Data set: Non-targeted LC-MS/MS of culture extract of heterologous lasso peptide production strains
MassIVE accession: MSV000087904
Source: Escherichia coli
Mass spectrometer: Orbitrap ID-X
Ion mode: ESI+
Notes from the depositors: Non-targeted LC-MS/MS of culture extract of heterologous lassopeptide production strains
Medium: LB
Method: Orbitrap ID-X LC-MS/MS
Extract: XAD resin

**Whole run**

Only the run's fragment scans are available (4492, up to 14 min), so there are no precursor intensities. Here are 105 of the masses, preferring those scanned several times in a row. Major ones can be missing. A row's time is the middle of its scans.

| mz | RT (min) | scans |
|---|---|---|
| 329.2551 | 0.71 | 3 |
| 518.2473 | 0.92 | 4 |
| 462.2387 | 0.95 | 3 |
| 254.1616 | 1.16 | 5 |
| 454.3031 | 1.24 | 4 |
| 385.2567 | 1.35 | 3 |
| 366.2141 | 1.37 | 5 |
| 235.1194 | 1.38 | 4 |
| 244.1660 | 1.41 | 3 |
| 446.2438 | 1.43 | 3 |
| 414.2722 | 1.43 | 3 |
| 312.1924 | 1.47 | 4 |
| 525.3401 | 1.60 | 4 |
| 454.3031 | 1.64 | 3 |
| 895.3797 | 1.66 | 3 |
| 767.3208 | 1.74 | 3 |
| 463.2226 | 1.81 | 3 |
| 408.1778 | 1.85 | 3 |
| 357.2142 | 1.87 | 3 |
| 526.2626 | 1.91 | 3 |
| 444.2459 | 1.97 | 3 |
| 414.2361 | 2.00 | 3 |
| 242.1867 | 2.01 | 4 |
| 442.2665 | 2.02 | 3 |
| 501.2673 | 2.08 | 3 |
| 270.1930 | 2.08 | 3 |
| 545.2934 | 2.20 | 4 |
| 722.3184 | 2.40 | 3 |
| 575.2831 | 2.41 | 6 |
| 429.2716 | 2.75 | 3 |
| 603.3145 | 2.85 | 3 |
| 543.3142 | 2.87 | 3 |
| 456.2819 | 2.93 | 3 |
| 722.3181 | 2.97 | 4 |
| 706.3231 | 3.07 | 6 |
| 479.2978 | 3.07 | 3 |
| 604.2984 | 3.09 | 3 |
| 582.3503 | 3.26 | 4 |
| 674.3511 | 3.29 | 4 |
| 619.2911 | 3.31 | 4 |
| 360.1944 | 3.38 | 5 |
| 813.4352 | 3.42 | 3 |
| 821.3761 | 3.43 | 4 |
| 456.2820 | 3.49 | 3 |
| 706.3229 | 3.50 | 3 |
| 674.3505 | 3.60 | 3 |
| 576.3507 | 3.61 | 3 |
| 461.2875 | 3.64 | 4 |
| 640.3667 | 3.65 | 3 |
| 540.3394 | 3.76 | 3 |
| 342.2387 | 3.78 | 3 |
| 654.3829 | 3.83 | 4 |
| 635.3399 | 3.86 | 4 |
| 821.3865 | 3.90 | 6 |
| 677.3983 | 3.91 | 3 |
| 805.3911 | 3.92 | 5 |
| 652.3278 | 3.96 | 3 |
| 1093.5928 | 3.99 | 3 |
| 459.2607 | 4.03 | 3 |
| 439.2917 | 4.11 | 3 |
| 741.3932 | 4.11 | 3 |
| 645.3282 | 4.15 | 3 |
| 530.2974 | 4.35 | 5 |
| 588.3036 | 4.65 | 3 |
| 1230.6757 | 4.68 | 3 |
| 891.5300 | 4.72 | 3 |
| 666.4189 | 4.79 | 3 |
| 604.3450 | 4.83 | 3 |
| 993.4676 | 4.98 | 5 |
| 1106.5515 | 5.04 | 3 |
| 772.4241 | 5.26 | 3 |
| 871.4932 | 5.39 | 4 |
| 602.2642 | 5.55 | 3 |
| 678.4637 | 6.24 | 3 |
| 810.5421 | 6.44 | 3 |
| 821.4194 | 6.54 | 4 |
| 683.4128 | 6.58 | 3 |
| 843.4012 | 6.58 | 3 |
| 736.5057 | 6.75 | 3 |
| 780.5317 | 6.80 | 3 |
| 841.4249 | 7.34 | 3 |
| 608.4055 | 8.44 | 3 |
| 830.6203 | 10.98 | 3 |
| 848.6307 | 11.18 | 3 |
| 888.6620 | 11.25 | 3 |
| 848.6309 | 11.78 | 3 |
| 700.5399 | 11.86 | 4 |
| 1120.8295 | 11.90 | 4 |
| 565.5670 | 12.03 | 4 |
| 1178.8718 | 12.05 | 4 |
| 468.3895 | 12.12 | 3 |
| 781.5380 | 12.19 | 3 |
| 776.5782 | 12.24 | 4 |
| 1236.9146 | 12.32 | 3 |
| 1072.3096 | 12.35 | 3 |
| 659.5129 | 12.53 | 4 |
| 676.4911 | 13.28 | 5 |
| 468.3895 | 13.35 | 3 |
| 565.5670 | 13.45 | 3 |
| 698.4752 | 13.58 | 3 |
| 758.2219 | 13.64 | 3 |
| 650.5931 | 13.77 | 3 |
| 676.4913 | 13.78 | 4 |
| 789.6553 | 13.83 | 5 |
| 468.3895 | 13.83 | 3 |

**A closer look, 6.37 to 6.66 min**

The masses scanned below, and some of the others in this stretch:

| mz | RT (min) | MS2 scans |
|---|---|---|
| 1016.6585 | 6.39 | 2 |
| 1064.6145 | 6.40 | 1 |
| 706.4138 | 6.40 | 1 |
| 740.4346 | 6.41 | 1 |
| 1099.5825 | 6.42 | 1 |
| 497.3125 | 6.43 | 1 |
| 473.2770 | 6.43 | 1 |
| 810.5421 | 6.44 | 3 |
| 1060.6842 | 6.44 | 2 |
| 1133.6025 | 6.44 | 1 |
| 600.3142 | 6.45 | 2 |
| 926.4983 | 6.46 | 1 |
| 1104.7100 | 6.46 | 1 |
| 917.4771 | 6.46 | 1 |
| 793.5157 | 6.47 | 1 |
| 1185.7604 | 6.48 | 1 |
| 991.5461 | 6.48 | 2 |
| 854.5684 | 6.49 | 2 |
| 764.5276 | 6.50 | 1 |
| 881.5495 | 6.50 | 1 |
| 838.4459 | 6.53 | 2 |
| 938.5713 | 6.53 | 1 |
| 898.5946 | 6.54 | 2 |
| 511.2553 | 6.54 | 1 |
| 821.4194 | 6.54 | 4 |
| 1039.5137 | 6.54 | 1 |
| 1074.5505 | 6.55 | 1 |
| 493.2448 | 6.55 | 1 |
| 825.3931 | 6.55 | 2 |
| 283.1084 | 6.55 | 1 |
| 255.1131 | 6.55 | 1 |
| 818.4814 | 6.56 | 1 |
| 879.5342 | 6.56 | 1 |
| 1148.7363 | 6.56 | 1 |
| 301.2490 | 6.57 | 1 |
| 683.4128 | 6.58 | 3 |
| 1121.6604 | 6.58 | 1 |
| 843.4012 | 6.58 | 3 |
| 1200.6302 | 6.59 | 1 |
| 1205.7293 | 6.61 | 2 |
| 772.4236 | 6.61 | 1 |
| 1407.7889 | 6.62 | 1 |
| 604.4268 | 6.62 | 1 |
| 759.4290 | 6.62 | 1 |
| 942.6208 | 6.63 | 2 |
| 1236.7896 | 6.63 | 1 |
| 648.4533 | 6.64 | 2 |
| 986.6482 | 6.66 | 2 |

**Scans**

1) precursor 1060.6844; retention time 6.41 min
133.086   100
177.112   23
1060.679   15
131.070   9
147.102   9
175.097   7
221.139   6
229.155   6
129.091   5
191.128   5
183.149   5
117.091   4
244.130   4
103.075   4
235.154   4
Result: Ion formula probably C48H102NO23+.
Fragment ions: 1060.679 C48H102NO23+ precursor | 221.139 C10H21O5+ | 191.128 C9H19O4+ | 177.112 C8H17O4+ | 175.097 C8H15O4+ | 147.102 C7H15O3+ | 133.086 C6H13O3+ | 131.070 C6H11O3+ | 129.091 C7H13O2+ | 117.091 C6H13O2+

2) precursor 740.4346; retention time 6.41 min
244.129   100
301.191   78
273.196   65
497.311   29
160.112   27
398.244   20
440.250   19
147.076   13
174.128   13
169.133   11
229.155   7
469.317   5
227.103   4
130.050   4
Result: Low-mass fragments fit 174.128 C12H16N+, 169.133 C9H17N2O+, 160.112 C11H14N+, 147.076 C5H11N2O3+.

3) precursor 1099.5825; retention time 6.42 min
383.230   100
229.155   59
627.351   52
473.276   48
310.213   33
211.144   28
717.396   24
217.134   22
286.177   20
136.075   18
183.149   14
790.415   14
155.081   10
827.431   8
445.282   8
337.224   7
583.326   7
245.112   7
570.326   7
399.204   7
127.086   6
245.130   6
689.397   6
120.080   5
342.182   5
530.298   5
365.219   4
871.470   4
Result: Ion formula probably C53H92N2NaO16S2+. This ion alone may not settle the call.
Fragment ions: 790.415 C40H65NNaO11S+ | 383.230 C21H32N2NaO3+ | 310.213 C19H29NNaO+ | 286.177 C16H25NNaO2+ | 229.155 C11H21N2O3+ | 217.134 C13H17N2O+ | 211.144 C11H19N2O2+ | 183.149 C10H19N2O+ | 155.081 C7H11N2O2+ | 136.075 C8H10NO+ | 127.086 C6H11N2O+ | 120.080 C8H10N+

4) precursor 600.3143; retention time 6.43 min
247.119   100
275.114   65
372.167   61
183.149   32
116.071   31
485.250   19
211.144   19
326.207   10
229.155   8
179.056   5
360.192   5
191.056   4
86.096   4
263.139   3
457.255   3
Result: Ion formula probably C29H42N7O7+.
Fragment ions: 485.250 C24H33N6O5+ | 372.167 C18H22N5O4+ | 275.114 C13H15N4O3+ | 247.119 C12H15N4O2+ | 229.155 C11H21N2O3+ | 211.144 C11H19N2O2+ | 191.056 C8H7N4O2+ | 183.149 C10H19N2O+ | 179.056 C7H7N4O2+ | 116.071 C5H10NO2+

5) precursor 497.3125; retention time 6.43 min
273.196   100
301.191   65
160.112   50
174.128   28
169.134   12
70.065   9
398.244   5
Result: Ion formula probably C28H41N4O4+.
Fragment ions: 398.244 C23H32N3O3+ | 301.191 C18H25N2O2+ | 273.196 C17H25N2O+ | 174.128 C12H16N+ | 169.134 C9H17N2O+ | 160.112 C11H14N+ | 70.065 C4H8N+

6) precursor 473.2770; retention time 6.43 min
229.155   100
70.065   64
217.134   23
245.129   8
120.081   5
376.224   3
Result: Ion C25H37N4O5+, likely [M+H]+ of C25H36N4O5; structure open. Class: Polypeptides.
Fragment ions: 245.129 C14H17N2O2+ | 229.155 C11H21N2O3+ | 217.134 C13H17N2O+ | 120.081 C8H10N+ | 70.065 C4H8N+
Possible structures for C25H36N4O5 [M+H]+ (probability): CCC(C)C(NC(=O)C1CCCN1C(=O)C(Cc1ccccc1)NC(=O)C1CCCN1)C(=O)O (in silico) (0.16) | CC(C)CC(NC(=O)C1CCCN1C(=O)C(Cc1ccccc1)NC(=O)C1CCCN1)C(=O)O (in silico) (0.05) | other (0.79)

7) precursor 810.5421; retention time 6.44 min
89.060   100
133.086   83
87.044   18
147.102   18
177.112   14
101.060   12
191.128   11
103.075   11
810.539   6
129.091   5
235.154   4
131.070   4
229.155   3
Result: Low-mass fragments fit 147.102 C7H15O3+, 133.086 C6H13O3+, 103.075 C5H11O2+, 101.060 C5H9O2+, 89.060 C4H9O2+, 87.044 C4H7O2+. Often a marker: 133.086 (polyethylene glycol unit), 89.060 (polyethylene glycol unit); isomers are possible.

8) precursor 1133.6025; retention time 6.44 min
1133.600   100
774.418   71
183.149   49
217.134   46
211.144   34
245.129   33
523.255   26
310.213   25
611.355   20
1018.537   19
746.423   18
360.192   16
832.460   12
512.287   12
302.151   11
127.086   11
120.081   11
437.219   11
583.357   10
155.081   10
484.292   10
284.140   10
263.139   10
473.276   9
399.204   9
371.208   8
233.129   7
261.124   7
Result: Low-mass fragments fit 155.081 C7H11N2O2+, 127.086 C6H11N2O+, 120.081 C8H10N+. Often a marker: 120.081 (phenylalanine immonium); isomers are possible.

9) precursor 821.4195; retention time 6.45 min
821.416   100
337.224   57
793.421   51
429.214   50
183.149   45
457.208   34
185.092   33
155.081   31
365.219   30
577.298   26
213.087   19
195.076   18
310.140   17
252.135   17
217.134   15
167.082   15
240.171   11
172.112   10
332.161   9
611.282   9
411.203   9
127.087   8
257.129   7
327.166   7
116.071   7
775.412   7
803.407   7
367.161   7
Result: Ion C41H57N8O10+, likely [M+H]+ of C41H56N8O10; structure open.
Fragment ions: 821.416 C41H57N8O10+ precursor | 803.407 C41H55N8O9+ | 793.421 C40H57N8O9+ | 775.412 C40H55N8O8+ | 611.282 C30H39N6O8+ | 577.298 C27H41N6O8+ | 337.224 C17H29N4O3+ | 257.129 C15H17N2O2+ | 252.135 C12H18N3O3+ | 240.171 C12H22N3O2+ | 217.134 C13H17N2O+ | 213.087 C9H13N2O4+ | 195.076 C9H11N2O3+ | 185.092 C8H13N2O3+ | 183.149 C10H19N2O+ | 172.112 C12H14N+ | 167.082 C8H11N2O2+ | 155.081 C7H11N2O2+ | 127.087 C6H11N2O+ | 116.071 C5H10NO2+

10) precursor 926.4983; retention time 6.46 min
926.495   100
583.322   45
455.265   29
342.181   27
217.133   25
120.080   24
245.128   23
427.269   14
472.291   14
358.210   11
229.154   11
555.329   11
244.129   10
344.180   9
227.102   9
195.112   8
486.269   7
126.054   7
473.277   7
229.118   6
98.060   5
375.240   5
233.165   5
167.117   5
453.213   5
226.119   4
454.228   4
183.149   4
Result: Ion C45H68N9O12+, likely [M+H]+ of C45H67N9O12; structure open.
Fragment ions: 926.495 C45H68N9O12+ precursor | 358.210 C16H24N9O+ | 342.181 C19H24N3O3+ | 245.128 C14H17N2O2+ | 244.129 C10H18N3O4+ | 233.165 C14H21N2O+ | 229.154 C11H21N2O3+ | 229.118 C10H17N2O4+ | 227.102 C10H15N2O4+ | 226.119 C10H16N3O3+ | 217.133 C13H17N2O+ | 195.112 C10H15N2O2+ | 183.149 C10H19N2O+ | 167.117 C9H15N2O+ | 126.054 C6H8NO2+ | 120.080 C8H10N+ | 98.060 C5H8NO+

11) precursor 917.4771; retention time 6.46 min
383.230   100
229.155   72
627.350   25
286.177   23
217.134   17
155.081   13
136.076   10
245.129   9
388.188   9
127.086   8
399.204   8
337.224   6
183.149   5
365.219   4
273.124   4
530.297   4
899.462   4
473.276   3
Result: Ion formula probably C47H65N8O11+.
Fragment ions: 337.224 C17H29N4O3+ | 245.129 C14H17N2O2+ | 229.155 C11H21N2O3+ | 217.134 C13H17N2O+ | 183.149 C10H19N2O+ | 155.081 C7H11N2O2+ | 136.076 C8H10NO+ | 127.086 C6H11N2O+

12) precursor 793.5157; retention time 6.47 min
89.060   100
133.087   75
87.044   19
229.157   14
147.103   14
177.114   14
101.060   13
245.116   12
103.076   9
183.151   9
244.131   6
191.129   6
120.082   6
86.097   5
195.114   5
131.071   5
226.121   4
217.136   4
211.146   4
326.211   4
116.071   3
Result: Low-mass fragments fit 103.076 C5H11O2+, 101.060 C5H9O2+, 89.060 C4H9O2+, 87.044 C4H7O2+, 86.097 C5H12N+. Often a marker: 89.060 (polyethylene glycol unit); isomers are possible.

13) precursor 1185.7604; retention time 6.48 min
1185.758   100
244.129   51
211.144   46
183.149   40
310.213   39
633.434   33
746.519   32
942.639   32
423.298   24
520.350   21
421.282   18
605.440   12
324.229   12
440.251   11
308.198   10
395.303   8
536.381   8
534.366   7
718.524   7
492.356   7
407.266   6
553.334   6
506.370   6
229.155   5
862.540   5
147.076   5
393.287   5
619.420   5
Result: Low-mass fragments fit 147.076 C5H11N2O3+.

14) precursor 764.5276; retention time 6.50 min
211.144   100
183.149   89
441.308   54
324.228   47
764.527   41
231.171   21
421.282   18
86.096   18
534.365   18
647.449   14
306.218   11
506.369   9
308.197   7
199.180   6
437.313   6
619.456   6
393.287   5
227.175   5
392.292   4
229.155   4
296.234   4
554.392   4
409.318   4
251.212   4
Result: Ion formula probably C39H70N7O8+.
Fragment ions: 764.527 C39H70N7O8+ precursor | 534.365 C28H48N5O5+ | 441.308 C22H41N4O5+ | 437.313 C23H41N4O4+ | 393.287 C21H37N4O3+ | 324.228 C17H30N3O3+ | 308.197 C16H26N3O3+ | 306.218 C17H28N3O2+ | 231.171 C11H23N2O3+ | 229.155 C11H21N2O3+ | 227.175 C12H23N2O2+ | 211.144 C11H19N2O2+ | 199.180 C11H23N2O+ | 183.149 C10H19N2O+ | 86.096 C5H12N+

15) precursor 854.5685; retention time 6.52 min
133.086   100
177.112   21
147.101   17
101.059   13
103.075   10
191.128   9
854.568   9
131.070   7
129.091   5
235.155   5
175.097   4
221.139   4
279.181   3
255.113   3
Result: Ion formula probably C39H84NO18+.
Fragment ions: 854.568 C39H84NO18+ precursor | 235.155 C11H23O5+ | 191.128 C9H19O4+ | 177.112 C8H17O4+ | 147.101 C7H15O3+ | 133.086 C6H13O3+ | 131.070 C6H11O3+ | 129.091 C7H13O2+ | 103.075 C5H11O2+ | 101.059 C5H9O2+

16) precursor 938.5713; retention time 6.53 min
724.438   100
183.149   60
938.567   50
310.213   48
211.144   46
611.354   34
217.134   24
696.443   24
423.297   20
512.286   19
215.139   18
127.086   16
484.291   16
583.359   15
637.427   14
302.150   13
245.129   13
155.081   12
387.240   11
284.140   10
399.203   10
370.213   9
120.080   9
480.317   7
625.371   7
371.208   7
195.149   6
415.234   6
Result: Low-mass fragments fit 155.081 C7H11N2O2+, 120.080 C8H10N+.

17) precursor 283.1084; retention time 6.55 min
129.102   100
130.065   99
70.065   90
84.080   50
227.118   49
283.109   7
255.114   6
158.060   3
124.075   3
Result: Ion formula probably C16H15N2O3+. This spectrum alone may not be enough to confirm it.
Fragment ions: 283.109 C16H15N2O3+ precursor | 227.118 C14H15N2O+ | 130.065 C9H8N+ | 70.065 C4H8N+

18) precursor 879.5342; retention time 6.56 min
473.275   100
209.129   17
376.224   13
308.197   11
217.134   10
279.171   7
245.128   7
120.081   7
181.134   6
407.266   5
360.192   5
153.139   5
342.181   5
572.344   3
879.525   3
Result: Ion formula probably C46H71N8O9+.
Fragment ions: 879.525 C46H71N8O9+ precursor | 342.181 C19H24N3O3+ | 308.197 C16H26N3O3+ | 279.171 C15H23N2O3+ | 245.128 C14H17N2O2+ | 217.134 C13H17N2O+ | 209.129 C11H17N2O2+ | 181.134 C10H17N2O+ | 153.139 C9H17N2+ | 120.081 C8H10N+

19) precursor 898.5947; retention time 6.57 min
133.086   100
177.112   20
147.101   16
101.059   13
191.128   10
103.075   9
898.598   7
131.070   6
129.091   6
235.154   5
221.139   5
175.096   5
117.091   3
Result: Low-mass fragments fit 147.101 C7H15O3+, 133.086 C6H13O3+, 131.070 C6H11O3+, 129.091 C7H13O2+, 103.075 C5H11O2+, 101.059 C5H9O2+. Often a marker: 133.086 (polyethylene glycol unit); isomers are possible.

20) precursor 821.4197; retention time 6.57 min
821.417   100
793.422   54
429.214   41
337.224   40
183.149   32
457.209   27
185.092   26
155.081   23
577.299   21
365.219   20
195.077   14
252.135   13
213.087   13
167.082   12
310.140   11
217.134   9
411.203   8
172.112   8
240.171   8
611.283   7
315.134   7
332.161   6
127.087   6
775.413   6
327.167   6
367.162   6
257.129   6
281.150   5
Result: Ion C41H57N8O10+, likely [M+H]+ of C41H56N8O10; structure open.
Fragment ions: 821.417 C41H57N8O10+ precursor | 793.422 C40H57N8O9+ | 775.413 C40H55N8O8+ | 337.224 C17H29N4O3+ | 257.129 C15H17N2O2+ | 252.135 C12H18N3O3+ | 240.171 C12H22N3O2+ | 217.134 C13H17N2O+ | 213.087 C9H13N2O4+ | 195.077 C9H11N2O3+ | 185.092 C8H13N2O3+ | 183.149 C10H19N2O+ | 172.112 C12H14N+ | 167.082 C8H11N2O2+ | 155.081 C7H11N2O2+ | 127.087 C6H11N2O+

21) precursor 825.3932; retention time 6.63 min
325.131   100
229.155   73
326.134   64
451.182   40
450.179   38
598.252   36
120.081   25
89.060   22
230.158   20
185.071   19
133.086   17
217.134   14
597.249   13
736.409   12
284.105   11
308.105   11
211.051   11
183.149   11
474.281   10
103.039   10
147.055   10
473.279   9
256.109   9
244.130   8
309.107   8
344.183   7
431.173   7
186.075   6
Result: Low-mass fragments fit 133.086 C6H13O3+, 120.081 C8H10N+, 103.039 C4H7O3+, 89.060 C4H9O2+. Often a marker: 133.086 (polyethylene glycol unit), 120.081 (phenylalanine immonium), 89.060 (polyethylene glycol unit); isomers are possible.

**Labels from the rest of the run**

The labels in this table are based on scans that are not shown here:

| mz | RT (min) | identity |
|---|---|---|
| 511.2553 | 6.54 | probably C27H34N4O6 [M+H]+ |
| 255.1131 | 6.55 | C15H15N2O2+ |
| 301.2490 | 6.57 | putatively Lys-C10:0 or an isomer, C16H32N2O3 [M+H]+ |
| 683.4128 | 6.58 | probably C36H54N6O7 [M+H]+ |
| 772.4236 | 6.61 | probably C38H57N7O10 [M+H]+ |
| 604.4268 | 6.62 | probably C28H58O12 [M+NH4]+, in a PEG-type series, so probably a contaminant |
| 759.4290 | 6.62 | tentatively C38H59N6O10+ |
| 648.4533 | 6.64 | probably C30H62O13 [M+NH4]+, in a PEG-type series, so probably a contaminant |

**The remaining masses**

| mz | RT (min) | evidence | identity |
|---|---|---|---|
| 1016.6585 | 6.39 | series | likely an ethoxylated polymer, in a series with steps of C2H4O |
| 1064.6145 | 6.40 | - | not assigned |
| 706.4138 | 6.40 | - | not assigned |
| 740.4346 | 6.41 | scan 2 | not assigned |
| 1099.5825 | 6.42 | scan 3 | tentatively C53H92N2NaO16S2+ |
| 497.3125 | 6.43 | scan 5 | tentatively C28H41N4O4+ |
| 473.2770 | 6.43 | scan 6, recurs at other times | probably C25H36N4O5 [M+H]+ (perhaps background, or a peak's tail) |
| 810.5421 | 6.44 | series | likely an ethoxylated polymer, in a series with steps of C2H4O |
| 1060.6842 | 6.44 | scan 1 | tentatively C48H102NO23+, in a PEG-type series, so probably a contaminant |
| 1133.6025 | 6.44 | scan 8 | not assigned |
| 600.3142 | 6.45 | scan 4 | tentatively C29H42N7O7+ |
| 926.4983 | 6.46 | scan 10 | probably C45H67N9O12 [M+H]+ |
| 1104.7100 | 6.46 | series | likely an ethoxylated polymer, in a series with steps of C2H4O |
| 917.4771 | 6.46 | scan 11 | tentatively C47H65N8O11+ |
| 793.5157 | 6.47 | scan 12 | not assigned |
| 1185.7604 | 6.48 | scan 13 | not assigned |
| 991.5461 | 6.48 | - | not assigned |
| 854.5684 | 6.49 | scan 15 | tentatively C39H84NO18+, in a PEG-type series, so probably a contaminant |
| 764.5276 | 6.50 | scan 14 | tentatively C39H70N7O8+ |
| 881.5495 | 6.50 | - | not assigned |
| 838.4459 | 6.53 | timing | probably [M+NH4]+ of the molecule that gives 821.4194 (C41H56N8O10) |
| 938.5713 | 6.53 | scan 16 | not assigned |
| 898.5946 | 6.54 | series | likely an ethoxylated polymer, in a series with steps of C2H4O |
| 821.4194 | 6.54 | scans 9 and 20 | probably C41H56N8O10 [M+H]+ |
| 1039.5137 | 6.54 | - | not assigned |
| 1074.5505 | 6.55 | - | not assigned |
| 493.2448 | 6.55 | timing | probably [M+H-H2O]+ of the molecule that gives 511.2553 (C27H34N4O6) |
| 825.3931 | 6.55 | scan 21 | not assigned |
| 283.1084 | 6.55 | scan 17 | tentatively C16H15N2O3+ |
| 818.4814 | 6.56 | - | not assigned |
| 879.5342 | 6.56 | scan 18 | tentatively C46H71N8O9+ |
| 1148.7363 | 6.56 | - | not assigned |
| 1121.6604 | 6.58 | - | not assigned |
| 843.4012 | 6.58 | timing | probably [M+Na]+ of the molecule that gives 821.4194 (C41H56N8O10) |
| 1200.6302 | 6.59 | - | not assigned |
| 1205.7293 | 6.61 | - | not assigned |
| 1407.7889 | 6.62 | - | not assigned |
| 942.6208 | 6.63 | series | likely an ethoxylated polymer, in a series with steps of C2H4O |
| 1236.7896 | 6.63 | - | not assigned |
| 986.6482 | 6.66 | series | likely an ethoxylated polymer, in a series with steps of C2H4O |

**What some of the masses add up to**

- At 6.54 min, 2 masses probably come from one molecule, C27H34N4O6: 511.2553 [M+H]+ and 493.2448 [M+H-H2O]+.
- At 6.54 min, 3 masses probably come from one molecule, C41H56N8O10: 821.4194 [M+H]+, 843.4012 [M+Na]+ and 838.4459 [M+NH4]+.